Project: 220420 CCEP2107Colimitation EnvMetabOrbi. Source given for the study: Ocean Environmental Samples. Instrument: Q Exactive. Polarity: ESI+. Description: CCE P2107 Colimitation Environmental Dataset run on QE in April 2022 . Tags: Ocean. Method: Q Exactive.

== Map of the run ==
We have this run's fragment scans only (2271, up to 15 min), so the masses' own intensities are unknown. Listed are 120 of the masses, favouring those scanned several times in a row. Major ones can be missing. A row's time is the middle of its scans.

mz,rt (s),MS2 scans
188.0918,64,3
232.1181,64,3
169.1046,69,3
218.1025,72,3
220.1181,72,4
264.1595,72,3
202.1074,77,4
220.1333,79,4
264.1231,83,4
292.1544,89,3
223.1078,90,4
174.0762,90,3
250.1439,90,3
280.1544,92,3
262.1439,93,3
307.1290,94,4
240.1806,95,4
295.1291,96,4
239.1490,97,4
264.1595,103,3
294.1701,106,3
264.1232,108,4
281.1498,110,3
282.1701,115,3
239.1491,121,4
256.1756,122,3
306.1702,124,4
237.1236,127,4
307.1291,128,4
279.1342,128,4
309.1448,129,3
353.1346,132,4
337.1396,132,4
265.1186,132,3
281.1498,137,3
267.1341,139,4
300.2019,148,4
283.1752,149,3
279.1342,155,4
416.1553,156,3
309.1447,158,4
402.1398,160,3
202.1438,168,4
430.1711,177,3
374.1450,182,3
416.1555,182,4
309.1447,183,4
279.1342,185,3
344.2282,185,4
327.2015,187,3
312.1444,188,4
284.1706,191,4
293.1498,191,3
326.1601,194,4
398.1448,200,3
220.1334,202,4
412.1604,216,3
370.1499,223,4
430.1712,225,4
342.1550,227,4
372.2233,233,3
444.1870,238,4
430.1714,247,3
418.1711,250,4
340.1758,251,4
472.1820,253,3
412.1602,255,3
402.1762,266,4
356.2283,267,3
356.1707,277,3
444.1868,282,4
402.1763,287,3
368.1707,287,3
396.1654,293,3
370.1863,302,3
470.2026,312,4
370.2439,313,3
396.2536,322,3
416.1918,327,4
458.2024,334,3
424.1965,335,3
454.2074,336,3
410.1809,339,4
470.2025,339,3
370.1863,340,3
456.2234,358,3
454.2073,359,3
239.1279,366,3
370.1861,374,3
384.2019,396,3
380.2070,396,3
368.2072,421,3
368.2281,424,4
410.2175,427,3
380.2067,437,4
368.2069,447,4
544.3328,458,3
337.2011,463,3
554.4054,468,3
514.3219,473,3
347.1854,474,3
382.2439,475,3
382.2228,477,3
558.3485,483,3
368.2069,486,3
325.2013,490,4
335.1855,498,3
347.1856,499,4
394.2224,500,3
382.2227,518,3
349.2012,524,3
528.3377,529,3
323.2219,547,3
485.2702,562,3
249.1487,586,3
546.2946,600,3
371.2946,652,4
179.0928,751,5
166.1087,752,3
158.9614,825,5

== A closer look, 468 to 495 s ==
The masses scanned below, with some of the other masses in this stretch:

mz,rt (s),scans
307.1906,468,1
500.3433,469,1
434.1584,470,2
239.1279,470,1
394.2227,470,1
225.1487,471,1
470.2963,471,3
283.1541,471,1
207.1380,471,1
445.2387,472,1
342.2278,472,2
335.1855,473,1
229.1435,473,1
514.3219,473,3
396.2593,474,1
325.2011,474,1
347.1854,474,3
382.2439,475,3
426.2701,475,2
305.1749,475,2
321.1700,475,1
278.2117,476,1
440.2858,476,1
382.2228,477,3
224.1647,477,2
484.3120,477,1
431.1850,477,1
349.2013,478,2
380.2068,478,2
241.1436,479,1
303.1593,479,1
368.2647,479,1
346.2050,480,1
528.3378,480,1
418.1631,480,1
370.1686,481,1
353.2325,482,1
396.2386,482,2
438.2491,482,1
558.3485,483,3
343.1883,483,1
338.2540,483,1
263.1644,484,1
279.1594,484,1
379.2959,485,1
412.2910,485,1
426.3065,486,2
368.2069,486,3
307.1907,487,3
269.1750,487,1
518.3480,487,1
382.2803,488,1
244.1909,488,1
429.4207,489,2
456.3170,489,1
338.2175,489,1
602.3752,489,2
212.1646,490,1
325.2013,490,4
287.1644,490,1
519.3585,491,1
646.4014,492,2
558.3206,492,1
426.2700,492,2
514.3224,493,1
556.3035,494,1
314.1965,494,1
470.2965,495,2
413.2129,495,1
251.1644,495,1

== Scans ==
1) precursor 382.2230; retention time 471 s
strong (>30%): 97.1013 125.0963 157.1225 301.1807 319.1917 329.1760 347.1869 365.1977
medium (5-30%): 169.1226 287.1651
Ion C20H32NO6+, likely [M+NH4]+ of C20H28O6; structure open. Confidence 0.99.
Peak formulas, by exact mass:
- 329.1760: C20H25O4+ loss of 2 H2O + NH3
- 319.1917: C19H27O4+ loss of CH5NO2
- 301.1807: C19H25O3+
- 287.1651: C18H23O3+
- 169.1226: C10H17O2+
- 157.1225: C9H17O2+
- 125.0963: C8H13O+
- 97.1013: C7H13+

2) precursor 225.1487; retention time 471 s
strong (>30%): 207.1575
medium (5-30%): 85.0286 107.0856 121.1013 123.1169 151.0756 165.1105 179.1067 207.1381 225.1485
Ion C13H21O3+, likely [M+H]+ of C13H20O3; structure open. Confidence 0.96.
Peak formulas, by exact mass:
- 225.1485: C13H21O3+ (precursor)
- 207.1381: C13H19O2+ loss of H2O
- 179.1067: C11H15O2+ loss of C2H6O
- 151.0756: C9H11O2+ loss of C4H10O
- 123.1169: C9H15+
- 121.1013: C9H13+
- 107.0856: C8H11+
- 85.0286: C4H5O2+

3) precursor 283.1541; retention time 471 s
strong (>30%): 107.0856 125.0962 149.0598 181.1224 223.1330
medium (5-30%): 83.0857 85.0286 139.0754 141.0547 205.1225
Ion C15H23O5+, likely [M+H]+ of C15H22O5; structure open. Confidence 0.89.
Peak formulas, by exact mass:
- 223.1330: C13H19O3+ loss of C2H4O2
- 205.1225: C13H17O2+ loss of C2H6O3
- 181.1224: C11H17O2+
- 149.0598: C9H9O2+
- 141.0547: C7H9O3+
- 139.0754: C8H11O2+
- 125.0962: C8H13O+
- 107.0856: C8H11+
- 85.0286: C4H5O2+
- 83.0857: C6H11+

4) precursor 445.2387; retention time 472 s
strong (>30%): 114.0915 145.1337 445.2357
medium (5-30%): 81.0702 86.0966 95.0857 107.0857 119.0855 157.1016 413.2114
Small ions: 157.1016 C12H13+, 145.1337 C7H17N2O+, 119.0855 C9H11+, 114.0915 C6H12NO+, 107.0857 C8H11+, 95.0857 C7H11+, 86.0966 C5H12N+, 81.0702 C6H9+. Commonly read as 86.0966 (leucine or isoleucine immonium), though other structures fit.

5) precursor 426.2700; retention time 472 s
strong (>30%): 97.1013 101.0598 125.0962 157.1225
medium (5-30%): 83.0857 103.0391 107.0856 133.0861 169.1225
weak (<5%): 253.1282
Ion C19H40NO9+, likely [M+NH4]+ of C19H36O9; structure open. Confidence 0.93.
Peak formulas, by exact mass:
- 253.1282: C10H21O7+
- 169.1225: C10H17O2+
- 157.1225: C9H17O2+
- 133.0861: C6H13O3+
- 125.0962: C8H13O+
- 107.0856: C8H11+
- 103.0391: C4H7O3+
- 101.0598: C5H9O2+
- 97.1013: C7H13+
- 83.0857: C6H11+

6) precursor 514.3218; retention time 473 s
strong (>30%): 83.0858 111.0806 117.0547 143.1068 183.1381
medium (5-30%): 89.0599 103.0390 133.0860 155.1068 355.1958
Ion C23H48NO11+, likely [M+NH4]+ of C23H44O11; structure open. Confidence 0.90. Class: Carboxylic acids and derivatives. This scan alone may not settle the call.
Peak formulas, by exact mass:
- 355.1958: C15H31O9+
- 183.1381: C11H19O2+
- 155.1068: C9H15O2+
- 143.1068: C8H15O2+
- 133.0860: C6H13O3+
- 117.0547: C5H9O3+
- 111.0806: C7H11O+
- 103.0390: C4H7O3+
- 89.0599: C4H9O2+
- 83.0858: C6H11+

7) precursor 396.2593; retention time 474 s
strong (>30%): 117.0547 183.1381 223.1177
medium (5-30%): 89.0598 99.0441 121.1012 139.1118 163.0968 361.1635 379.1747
Ion C18H38NO8+, likely [M+NH4]+ of C18H34O8; structure open. Confidence 0.83.
Peak formulas, by exact mass:
- 223.1177: C9H19O6+
- 183.1381: C11H19O2+
- 163.0968: C7H15O4+
- 139.1118: C9H15O+
- 121.1012: C9H13+
- 117.0547: C5H9O3+
- 99.0441: C5H7O2+
- 89.0598: C4H9O2+

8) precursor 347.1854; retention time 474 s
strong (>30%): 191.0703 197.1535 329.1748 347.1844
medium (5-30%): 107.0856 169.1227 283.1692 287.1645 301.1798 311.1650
Appears at about the same time as scan 1, and the two masses fit one molecule, C20H28O6, as [M+NH4]+ there and [M+H-H2O]+ here. That would make the ion C20H27O5+.
Peak formulas, by exact mass:
- 347.1844: C20H27O5+ (precursor)
- 329.1748: C20H25O4+ loss of H2O
- 311.1650: C20H23O3+ loss of 2 H2O
- 301.1798: C19H25O3+ loss of CH2O2
- 287.1645: C18H23O3+ loss of C2H4O2
- 283.1692: C19H23O2+ loss of CH2O2 + H2O
- 197.1535: C12H21O2+
- 191.0703: C11H11O3+
- 169.1227: C10H17O2+
- 107.0856: C8H11+

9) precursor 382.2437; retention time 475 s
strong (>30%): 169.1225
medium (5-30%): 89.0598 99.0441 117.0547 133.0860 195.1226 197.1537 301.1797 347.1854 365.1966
Ion C17H36NO8+, likely [M+NH4]+ of C17H32O8; structure open. This scan alone may not settle the call. Confidence 0.90.
Peak formulas, by exact mass:
- 197.1537: C12H21O2+
- 195.1226: C8H19O5+
- 169.1225: C10H17O2+
- 133.0860: C6H13O3+
- 117.0547: C5H9O3+
- 99.0441: C5H7O2+
- 89.0598: C4H9O2+

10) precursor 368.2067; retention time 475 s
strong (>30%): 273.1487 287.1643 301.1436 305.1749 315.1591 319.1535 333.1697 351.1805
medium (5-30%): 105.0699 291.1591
Ion formula C19H30NO6+; adduct and structure open. Confidence 1.00.
Peak formulas, by exact mass:
- 351.1805: C19H27O6+ loss of NH3
- 333.1697: C19H25O5+ loss of H2O + NH3
- 319.1535: C18H23O5+
- 315.1591: C19H23O4+ loss of 2 H2O + NH3
- 305.1749: C18H25O4+ loss of CH5NO2
- 301.1436: C18H21O4+
- 291.1591: C17H23O4+ loss of C2H7NO2
- 287.1643: C18H23O3+
- 273.1487: C17H21O3+
- 105.0699: C8H9+

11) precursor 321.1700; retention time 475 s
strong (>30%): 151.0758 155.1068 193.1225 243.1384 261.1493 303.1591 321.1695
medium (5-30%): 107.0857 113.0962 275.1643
Ion C18H25O5+, likely [M+H]+ of C18H24O5; structure open. Confidence 0.87.
Peak formulas, by exact mass:
- 321.1695: C18H25O5+ (precursor)
- 303.1591: C18H23O4+ loss of H2O
- 275.1643: C17H23O3+ loss of CH2O2
- 261.1493: C16H21O3+ loss of C2H4O2
- 243.1384: C16H19O2+ loss of C2H6O3
- 193.1225: C12H17O2+
- 155.1068: C9H15O2+
- 151.0758: C9H11O2+
- 113.0962: C7H13O+
- 107.0857: C8H11+

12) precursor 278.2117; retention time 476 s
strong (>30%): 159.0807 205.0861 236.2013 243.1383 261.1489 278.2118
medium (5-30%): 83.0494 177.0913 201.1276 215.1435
Ion formula C17H28NO2+; adduct and structure open. This scan alone may not settle the call.

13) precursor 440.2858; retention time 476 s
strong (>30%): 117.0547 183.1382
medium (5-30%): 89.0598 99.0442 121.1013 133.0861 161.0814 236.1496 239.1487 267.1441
Ion C20H42NO9+, likely [M+NH4]+ of C20H38O9; structure open. Confidence 0.85.
Peak formulas, by exact mass:
- 267.1441: C11H23O7+
- 239.1487: C10H23O6+
- 236.1496: C10H22NO5+
- 183.1382: C11H19O2+
- 161.0814: C7H13O4+
- 133.0861: C6H13O3+
- 121.1013: C9H13+
- 117.0547: C5H9O3+
- 99.0442: C5H7O2+
- 89.0598: C4H9O2+

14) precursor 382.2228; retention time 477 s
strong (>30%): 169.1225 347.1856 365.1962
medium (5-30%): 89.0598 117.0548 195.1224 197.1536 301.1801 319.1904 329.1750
Ion C20H32NO6+, likely [M+NH4]+ of C20H28O6; structure open. Confidence 0.98.
Peak formulas, by exact mass:
- 365.1962: C20H29O6+ loss of NH3
- 347.1856: C20H27O5+ loss of H2O + NH3
- 329.1750: C20H25O4+ loss of 2 H2O + NH3
- 319.1904: C19H27O4+ loss of CH5NO2
- 301.1801: C19H25O3+
- 197.1536: C12H21O2+
- 195.1224: C8H19O5+
- 169.1225: C10H17O2+
- 117.0548: C5H9O3+
- 89.0598: C4H9O2+

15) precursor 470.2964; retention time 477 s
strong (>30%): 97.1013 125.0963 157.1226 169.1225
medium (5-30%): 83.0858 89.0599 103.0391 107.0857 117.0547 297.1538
Ion C21H44NO10+, likely [M+NH4]+ of C21H40O10; structure open. Confidence 0.99. Class: Carboxylic acids and derivatives.
Peak formulas, by exact mass:
- 297.1538: C12H25O8+
- 169.1225: C10H17O2+
- 157.1226: C9H17O2+
- 125.0963: C8H13O+
- 117.0547: C5H9O3+
- 107.0857: C8H11+
- 103.0391: C4H7O3+
- 97.1013: C7H13+
- 89.0599: C4H9O2+
- 83.0858: C6H11+

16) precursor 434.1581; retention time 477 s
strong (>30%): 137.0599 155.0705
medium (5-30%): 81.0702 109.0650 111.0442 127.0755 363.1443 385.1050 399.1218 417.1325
Ion C19H29ClNO8+, likely [M+NH4]+ of C19H25ClO8; structure open. Confidence 0.90.
Peak formulas, by exact mass:
- 417.1325: C19H26ClO8+ loss of NH3
- 399.1218: C19H24ClO7+ loss of H2O + NH3
- 385.1050: C18H22ClO7+
- 363.1443: C16H26ClNO6+•
- 155.0705: C8H11O3+
- 137.0599: C8H9O2+
- 127.0755: C7H11O2+
- 111.0442: C6H7O2+
- 109.0650: C7H9O+
- 81.0702: C6H9+

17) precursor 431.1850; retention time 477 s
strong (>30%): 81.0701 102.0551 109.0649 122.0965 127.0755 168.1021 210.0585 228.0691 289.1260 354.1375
Tentative composition C19H31N2O7S+. Confidence 0.64.
Peak formulas, by exact mass:
- 354.1375: C17H24NO5S+ loss of C2H7NO2
- 289.1260: C17H21O2S+
- 228.0691: C10H14NO3S+
- 210.0585: C10H12NO2S+
- 168.1021: C9H14NO2+
- 127.0755: C7H11O2+
- 122.0965: C8H12N+
- 109.0649: C7H9O+
- 102.0551: C4H8NO2+
- 81.0701: C6H9+

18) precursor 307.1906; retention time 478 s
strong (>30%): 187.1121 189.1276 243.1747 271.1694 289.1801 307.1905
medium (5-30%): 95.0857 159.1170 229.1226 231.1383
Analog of parthenolide (C=C1C(=O)OC2C1CCC(C)=CCCC1(C)OC21); mass difference +58.0419, +C3H6O. Formula C18H26O4, [M+H]+. Treat the relationship as a lead only.
Peak formulas, by exact mass:
- 307.1905: C18H27O4+ (precursor)
- 289.1801: C18H25O3+ loss of H2O
- 271.1694: C18H23O2+ loss of 2 H2O
- 243.1747: C17H23O+ loss of CH2O2 + H2O
- 231.1383: C15H19O2+ loss of C3H8O2
- 229.1226: C15H17O2+
- 189.1276: C13H17O+
- 187.1121: C13H15O+
- 159.1170: C12H15+
- 95.0857: C7H11+

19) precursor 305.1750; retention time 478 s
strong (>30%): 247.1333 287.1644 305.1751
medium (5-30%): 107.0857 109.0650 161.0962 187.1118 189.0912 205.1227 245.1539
Ion formula C18H25O4+; adduct and structure open. Confidence 1.00.
Peak formulas, by exact mass:
- 305.1751: C18H25O4+ (precursor)
- 287.1644: C18H23O3+ loss of H2O
- 247.1333: C15H19O3+ loss of C3H6O
- 245.1539: C16H21O2+ loss of C2H4O2
- 205.1227: C13H17O2+
- 189.0912: C12H13O2+
- 187.1118: C13H15O+
- 161.0962: C11H13O+
- 109.0650: C7H9O+
- 107.0857: C8H11+

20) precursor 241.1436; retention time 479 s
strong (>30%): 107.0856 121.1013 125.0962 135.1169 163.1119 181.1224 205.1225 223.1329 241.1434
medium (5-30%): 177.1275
Ion C13H21O4+, likely [M+H]+ of C13H20O4; structure open. Confidence 0.96.
Peak formulas, by exact mass:
- 241.1434: C13H21O4+ (precursor)
- 223.1329: C13H19O3+ loss of H2O
- 205.1225: C13H17O2+ loss of 2 H2O
- 181.1224: C11H17O2+ loss of C2H4O2
- 177.1275: C12H17O+ loss of CH2O2 + H2O
- 163.1119: C11H15O+ loss of C2H6O3
- 135.1169: C10H15+
- 125.0962: C8H13O+
- 121.1013: C9H13+
- 107.0856: C8H11+

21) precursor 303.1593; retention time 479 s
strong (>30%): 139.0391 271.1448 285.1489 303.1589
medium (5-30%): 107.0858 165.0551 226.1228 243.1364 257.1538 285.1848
Elutes with scan 11, and the two masses fit one molecule, C18H24O5, as [M+H]+ there and [M+H-H2O]+ here. So this ion is probably C18H23O4+.
Peak formulas, by exact mass:
- 303.1589: C18H23O4+ (precursor)
- 285.1489: C18H21O3+ loss of H2O
- 257.1538: C17H21O2+ loss of CH2O2
- 165.0551: C9H9O3+
- 139.0391: C7H7O3+
- 107.0858: C8H11+

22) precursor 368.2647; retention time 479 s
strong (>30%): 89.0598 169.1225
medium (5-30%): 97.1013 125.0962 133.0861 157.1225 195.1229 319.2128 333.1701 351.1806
Ion C17H38NO7+, likely [M+NH4]+ of C17H34O7; structure open. Confidence 0.97.
Peak formulas, by exact mass:
- 319.2128: C16H31O6+
- 195.1229: C8H19O5+
- 169.1225: C10H17O2+
- 157.1225: C9H17O2+
- 133.0861: C6H13O3+
- 125.0962: C8H13O+
- 97.1013: C7H13+
- 89.0598: C4H9O2+

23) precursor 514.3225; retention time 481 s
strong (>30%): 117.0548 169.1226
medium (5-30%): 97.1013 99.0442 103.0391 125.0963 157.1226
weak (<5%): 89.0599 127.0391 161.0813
Ion C23H48NO11+, likely [M+NH4]+ of C23H44O11; structure open. Confidence 0.94.
Peak formulas, by exact mass:
- 169.1226: C10H17O2+
- 161.0813: C7H13O4+
- 157.1226: C9H17O2+
- 127.0391: C6H7O3+
- 125.0963: C8H13O+
- 117.0548: C5H9O3+
- 103.0391: C4H7O3+
- 99.0442: C5H7O2+
- 97.1013: C7H13+
- 89.0599: C4H9O2+

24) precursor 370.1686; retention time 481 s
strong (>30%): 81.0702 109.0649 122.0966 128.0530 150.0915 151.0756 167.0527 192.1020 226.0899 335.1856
Ion C18H28NO5S+, likely [M+H]+ of C18H27NO5S; structure open. Confidence 0.74.
Peak formulas, by exact mass:
- 226.0899: C11H16NO2S+
- 192.1020: C11H14NO2+
- 167.0527: C9H11OS+
- 151.0756: C9H11O2+
- 150.0915: C9H12NO+
- 128.0530: C6H10NS+
- 122.0966: C8H12N+
- 109.0649: C7H9O+
- 81.0702: C6H9+

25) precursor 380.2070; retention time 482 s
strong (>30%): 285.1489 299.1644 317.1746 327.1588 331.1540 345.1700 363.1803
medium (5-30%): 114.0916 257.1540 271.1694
Ion formula C20H30NO6+; adduct and structure open. Confidence 1.00.
Peak formulas, by exact mass:
- 363.1803: C20H27O6+ loss of NH3
- 345.1700: C20H25O5+ loss of H2O + NH3
- 331.1540: C19H23O5+
- 327.1588: C20H23O4+ loss of 2 H2O + NH3
- 317.1746: C19H25O4+ loss of CH5NO2
- 299.1644: C19H23O3+
- 285.1489: C18H21O3+
- 271.1694: C18H23O2+
- 257.1540: C17H21O2+

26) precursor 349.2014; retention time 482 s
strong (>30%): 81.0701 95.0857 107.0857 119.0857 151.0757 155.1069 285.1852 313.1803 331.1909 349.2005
Ion formula C20H29O5+; adduct and structure open. Confidence 1.00.
Peak formulas, by exact mass:
- 349.2005: C20H29O5+ (precursor)
- 331.1909: C20H27O4+ loss of H2O
- 313.1803: C20H25O3+ loss of 2 H2O
- 285.1852: C19H25O2+ loss of CH2O2 + H2O
- 155.1069: C9H15O2+
- 151.0757: C9H11O2+
- 119.0857: C9H11+
- 107.0857: C8H11+
- 95.0857: C7H11+
- 81.0701: C6H9+

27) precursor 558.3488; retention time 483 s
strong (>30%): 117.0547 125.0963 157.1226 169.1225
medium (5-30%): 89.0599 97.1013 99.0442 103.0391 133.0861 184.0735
Ion C25H52NO12+, likely [M+NH4]+ of C25H48O12; structure open. Confidence 0.99. Class: Carboxylic acids and derivatives.
Peak formulas, by exact mass:
- 169.1225: C10H17O2+
- 157.1226: C9H17O2+
- 133.0861: C6H13O3+
- 125.0963: C8H13O+
- 117.0547: C5H9O3+
- 103.0391: C4H7O3+
- 99.0442: C5H7O2+
- 97.1013: C7H13+
- 89.0599: C4H9O2+

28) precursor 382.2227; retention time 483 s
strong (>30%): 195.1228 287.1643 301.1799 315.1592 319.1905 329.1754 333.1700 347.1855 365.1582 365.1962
Ion C20H32NO6+, likely [M+NH4]+ of C20H28O6; structure open. Confidence 0.97.
Peak formulas, by exact mass:
- 365.1962: C20H29O6+ loss of NH3
- 347.1855: C20H27O5+ loss of H2O + NH3
- 333.1700: C19H25O5+
- 329.1754: C20H25O4+ loss of 2 H2O + NH3
- 319.1905: C19H27O4+ loss of CH5NO2
- 315.1592: C19H23O4+
- 301.1799: C19H25O3+
- 287.1643: C18H23O3+
- 195.1228: C8H19O5+

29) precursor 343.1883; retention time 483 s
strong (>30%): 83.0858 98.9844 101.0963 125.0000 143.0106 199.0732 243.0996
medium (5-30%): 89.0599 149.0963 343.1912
[M+H]+ of C14H31O7P; best candidate, uncertain: bis(2-butoxyethyl) 2-hydroxyethyl phosphate, CCCCOCCOP(=O)(OCCO)OCCOCCCC. Confidence 0.59.
Peak formulas, by exact mass:
- 343.1912: C14H32O7P+ (precursor)
- 243.0996: C8H20O6P+
- 199.0732: C6H16O5P+
- 149.0963: C10H13O+
- 143.0106: C2H8O5P+
- 125.0000: C2H6O4P+
- 101.0963: C6H13O+
- 98.9844: H4O4P+
- 89.0599: C4H9O2+
- 83.0858: C6H11+
Ranked candidates for C14H31O7P [M+H]+:
- bis(2-butoxyethyl) 2-hydroxyethyl phosphate, CCCCOCCOP(=O)(OCCO)OCCOCCCC 0.59
- CCCCOCCOCCOP(=O)(O)OCCOCCCC (in silico) 0.05
- not listed 0.36

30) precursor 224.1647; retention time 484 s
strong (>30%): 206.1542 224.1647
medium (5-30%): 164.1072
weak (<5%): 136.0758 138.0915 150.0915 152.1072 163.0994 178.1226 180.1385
Ion C13H22NO2+, likely [M+H]+ of C13H21NO2; structure open. Confidence 0.85.
Peak formulas, by exact mass:
- 224.1647: C13H22NO2+ (precursor)
- 206.1542: C13H20NO+ loss of H2O
- 178.1226: C11H16NO+ loss of C2H6O
- 164.1072: C10H14NO+ loss of C3H8O
- 152.1072: C9H14NO+ loss of C4H8O
- 138.0915: C8H12NO+ loss of C5H10O

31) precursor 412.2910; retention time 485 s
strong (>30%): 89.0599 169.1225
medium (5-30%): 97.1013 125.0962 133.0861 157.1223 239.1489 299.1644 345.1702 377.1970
Ion C19H42NO8+, likely [M+NH4]+ of C19H38O8; structure open. Confidence 0.97.
Peak formulas, by exact mass:
- 239.1489: C10H23O6+
- 169.1225: C10H17O2+
- 157.1223: C9H17O2+
- 133.0861: C6H13O3+
- 125.0962: C8H13O+
- 97.1013: C7H13+
- 89.0599: C4H9O2+

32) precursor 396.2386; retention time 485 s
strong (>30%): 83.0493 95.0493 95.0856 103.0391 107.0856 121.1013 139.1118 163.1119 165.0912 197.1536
Ion formula C21H34NO6+; adduct and structure open. Confidence 0.99.
Peak formulas, by exact mass:
- 197.1536: C12H21O2+
- 165.0912: C10H13O2+
- 163.1119: C11H15O+
- 139.1118: C9H15O+
- 121.1013: C9H13+
- 107.0856: C8H11+
- 103.0391: C4H7O3+
- 95.0856: C7H11+
- 95.0493: C6H7O+
- 83.0493: C5H7O+

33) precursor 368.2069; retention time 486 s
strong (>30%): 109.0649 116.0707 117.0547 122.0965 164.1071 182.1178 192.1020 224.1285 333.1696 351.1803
Ion formula C19H30NO6+; adduct and structure open. Confidence 0.99.
Peak formulas, by exact mass:
- 351.1803: C19H27O6+ loss of NH3
- 333.1696: C19H25O5+ loss of H2O + NH3
- 224.1285: C12H18NO3+
- 192.1020: C11H14NO2+
- 182.1178: C10H16NO2+
- 164.1071: C10H14NO+
- 117.0547: C5H9O3+
- 109.0649: C7H9O+

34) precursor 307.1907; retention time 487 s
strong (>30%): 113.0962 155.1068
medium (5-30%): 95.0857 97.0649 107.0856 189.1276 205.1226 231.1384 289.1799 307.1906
Ion formula C18H27O4+; adduct and structure open. Confidence 1.00.
Peak formulas, by exact mass:
- 307.1906: C18H27O4+ (precursor)
- 289.1799: C18H25O3+ loss of H2O
- 231.1384: C15H19O2+ loss of C3H8O2
- 205.1226: C13H17O2+
- 189.1276: C13H17O+
- 155.1068: C9H15O2+
- 113.0962: C7H13O+
- 107.0856: C8H11+
- 97.0649: C6H9O+
- 95.0857: C7H11+

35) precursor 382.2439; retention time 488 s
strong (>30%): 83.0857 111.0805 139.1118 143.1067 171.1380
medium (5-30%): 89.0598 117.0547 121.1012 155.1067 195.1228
Ion C17H36NO8+, likely [M+NH4]+ of C17H32O8; structure open. Confidence 0.91.
Peak formulas, by exact mass:
- 195.1228: C8H19O5+
- 171.1380: C10H19O2+
- 155.1067: C9H15O2+
- 143.1067: C8H15O2+
- 139.1118: C9H15O+
- 121.1012: C9H13+
- 117.0547: C5H9O3+
- 111.0805: C7H11O+
- 89.0598: C4H9O2+
- 83.0857: C6H11+

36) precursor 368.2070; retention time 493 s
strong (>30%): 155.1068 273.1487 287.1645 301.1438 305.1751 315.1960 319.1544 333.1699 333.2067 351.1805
Ion C19H30NO6+, likely [M+NH4]+ of C19H26O6; structure open. Confidence 0.98.
Peak formulas, by exact mass:
- 351.1805: C19H27O6+ loss of NH3
- 333.1699: C19H25O5+ loss of H2O + NH3
- 319.1544: C18H23O5+
- 305.1751: C18H25O4+ loss of CH5NO2
- 301.1438: C18H21O4+
- 287.1645: C18H23O3+
- 273.1487: C17H21O3+
- 155.1068: C9H15O2+

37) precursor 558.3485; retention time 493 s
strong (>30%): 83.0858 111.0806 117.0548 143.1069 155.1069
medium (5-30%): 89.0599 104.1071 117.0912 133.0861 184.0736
Ion C25H52NO12+, likely [M+NH4]+ of C25H48O12; structure open. Confidence 0.99. Class: Carboxylic acids and derivatives.
Peak formulas, by exact mass:
- 155.1069: C9H15O2+
- 143.1069: C8H15O2+
- 133.0861: C6H13O3+
- 117.0912: C6H13O2+
- 117.0548: C5H9O3+
- 111.0806: C7H11O+
- 89.0599: C4H9O2+
- 83.0858: C6H11+

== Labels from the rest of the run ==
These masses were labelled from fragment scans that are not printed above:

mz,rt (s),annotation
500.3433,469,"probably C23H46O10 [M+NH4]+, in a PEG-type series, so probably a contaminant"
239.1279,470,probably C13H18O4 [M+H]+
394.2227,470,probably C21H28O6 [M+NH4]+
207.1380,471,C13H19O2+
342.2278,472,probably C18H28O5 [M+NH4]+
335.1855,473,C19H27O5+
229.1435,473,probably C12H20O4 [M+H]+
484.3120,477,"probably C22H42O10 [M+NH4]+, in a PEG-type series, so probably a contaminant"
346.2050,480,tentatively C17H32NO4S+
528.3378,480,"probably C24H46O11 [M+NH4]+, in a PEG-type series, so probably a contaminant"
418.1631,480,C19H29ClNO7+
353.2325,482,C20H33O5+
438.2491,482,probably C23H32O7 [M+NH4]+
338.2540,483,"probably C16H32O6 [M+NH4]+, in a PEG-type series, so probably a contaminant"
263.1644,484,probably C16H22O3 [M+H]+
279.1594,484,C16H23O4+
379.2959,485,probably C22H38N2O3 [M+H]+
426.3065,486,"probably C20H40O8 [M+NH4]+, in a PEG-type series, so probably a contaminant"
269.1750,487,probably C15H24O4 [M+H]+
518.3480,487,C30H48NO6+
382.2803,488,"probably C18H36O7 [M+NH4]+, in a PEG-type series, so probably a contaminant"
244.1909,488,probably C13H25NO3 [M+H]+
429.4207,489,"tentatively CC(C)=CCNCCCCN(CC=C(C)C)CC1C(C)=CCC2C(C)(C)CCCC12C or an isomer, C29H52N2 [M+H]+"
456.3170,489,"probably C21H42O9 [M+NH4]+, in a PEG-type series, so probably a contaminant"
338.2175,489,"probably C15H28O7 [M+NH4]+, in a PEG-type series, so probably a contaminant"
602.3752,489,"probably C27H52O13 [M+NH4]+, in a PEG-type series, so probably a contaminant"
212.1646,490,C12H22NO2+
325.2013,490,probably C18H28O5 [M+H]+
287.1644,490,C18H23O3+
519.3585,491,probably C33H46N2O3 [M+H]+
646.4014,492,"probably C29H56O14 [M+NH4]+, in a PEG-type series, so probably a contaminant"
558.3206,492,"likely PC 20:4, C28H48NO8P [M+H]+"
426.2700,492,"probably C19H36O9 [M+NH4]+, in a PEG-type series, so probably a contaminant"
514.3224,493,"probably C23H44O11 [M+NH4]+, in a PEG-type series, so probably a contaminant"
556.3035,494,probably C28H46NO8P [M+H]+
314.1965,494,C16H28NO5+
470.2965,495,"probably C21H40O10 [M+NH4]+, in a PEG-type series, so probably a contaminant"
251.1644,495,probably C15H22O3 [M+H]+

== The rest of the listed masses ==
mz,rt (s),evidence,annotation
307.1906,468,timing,probably [M+H-H2O]+ of the molecule that gives 342.2278 (C18H28O5)
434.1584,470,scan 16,probably C19H25ClO8 [M+NH4]+
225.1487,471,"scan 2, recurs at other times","probably C13H20O3 [M+H]+ (perhaps background, or a peak's tail)"
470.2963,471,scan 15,"probably C21H40O10 [M+NH4]+, in a PEG-type series, so probably a contaminant"
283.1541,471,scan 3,probably C15H22O5 [M+H]+
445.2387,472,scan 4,unassigned
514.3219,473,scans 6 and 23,"probably C23H44O11 [M+NH4]+, in a PEG-type series, so probably a contaminant"
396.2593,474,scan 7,"probably C18H34O8 [M+NH4]+, in a PEG-type series, so probably a contaminant"
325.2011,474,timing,probably [M+H]+ of the molecule that gives 342.2278 (C18H28O5)
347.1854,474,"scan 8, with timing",probably [M+H-H2O]+ of the molecule that gives 382.2228 (C20H28O6)
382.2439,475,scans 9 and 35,"probably C17H32O8 [M+NH4]+, in a PEG-type series, so probably a contaminant"
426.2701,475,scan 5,"probably C19H36O9 [M+NH4]+, in a PEG-type series, so probably a contaminant"
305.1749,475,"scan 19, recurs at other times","C18H25O4+ (perhaps background, or a peak's tail)"
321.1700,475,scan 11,probably C18H24O5 [M+H]+
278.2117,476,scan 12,probably C17H28NO2+
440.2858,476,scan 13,"probably C20H38O9 [M+NH4]+, in a PEG-type series, so probably a contaminant"
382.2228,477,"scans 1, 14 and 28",probably C20H28O6 [M+NH4]+
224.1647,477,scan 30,probably C13H21NO2 [M+H]+
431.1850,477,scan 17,tentatively C19H31N2O7S+
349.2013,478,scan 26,C20H29O5+
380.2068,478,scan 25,C20H30NO6+
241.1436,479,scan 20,probably C13H20O4 [M+H]+
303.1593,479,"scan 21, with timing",probably [M+H-H2O]+ of the molecule that gives 321.1700 (C18H24O5)
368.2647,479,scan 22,"probably C17H34O7 [M+NH4]+, in a PEG-type series, so probably a contaminant"
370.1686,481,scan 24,probably C18H27NO5S [M+H]+
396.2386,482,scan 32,C21H34NO6+
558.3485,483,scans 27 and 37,"probably C25H48O12 [M+NH4]+, in a PEG-type series, so probably a contaminant"
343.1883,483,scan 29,"tentatively bis(2-butoxyethyl) 2-hydroxyethyl phosphate, C14H31O7P [M+H]+, usually a lab contaminant"
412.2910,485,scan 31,"probably C19H38O8 [M+NH4]+, in a PEG-type series, so probably a contaminant"
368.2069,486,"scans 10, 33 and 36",probably C19H26O6 [M+NH4]+
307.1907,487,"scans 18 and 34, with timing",probably [M+H-H2O]+ of the molecule that gives 325.2013 (C18H28O5)
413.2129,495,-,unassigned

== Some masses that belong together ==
- At 472 s, 3 masses probably come from one molecule, C18H28O5: 342.2278 [M+NH4]+, 325.2011 [M+H]+ and 307.1906 [M+H-H2O]+.
- At 475 s, 2 masses probably come from one molecule, C18H24O5: 321.1700 [M+H]+ and 303.1593 [M+H-H2O]+.
- At 477 s, 2 masses probably come from one molecule, C20H28O6: 382.2228 [M+NH4]+ and 347.1854 [M+H-H2O]+.
- At 490 s, 2 masses probably come from one molecule, C18H28O5: 325.2013 [M+H]+ and 307.1907 [M+H-H2O]+.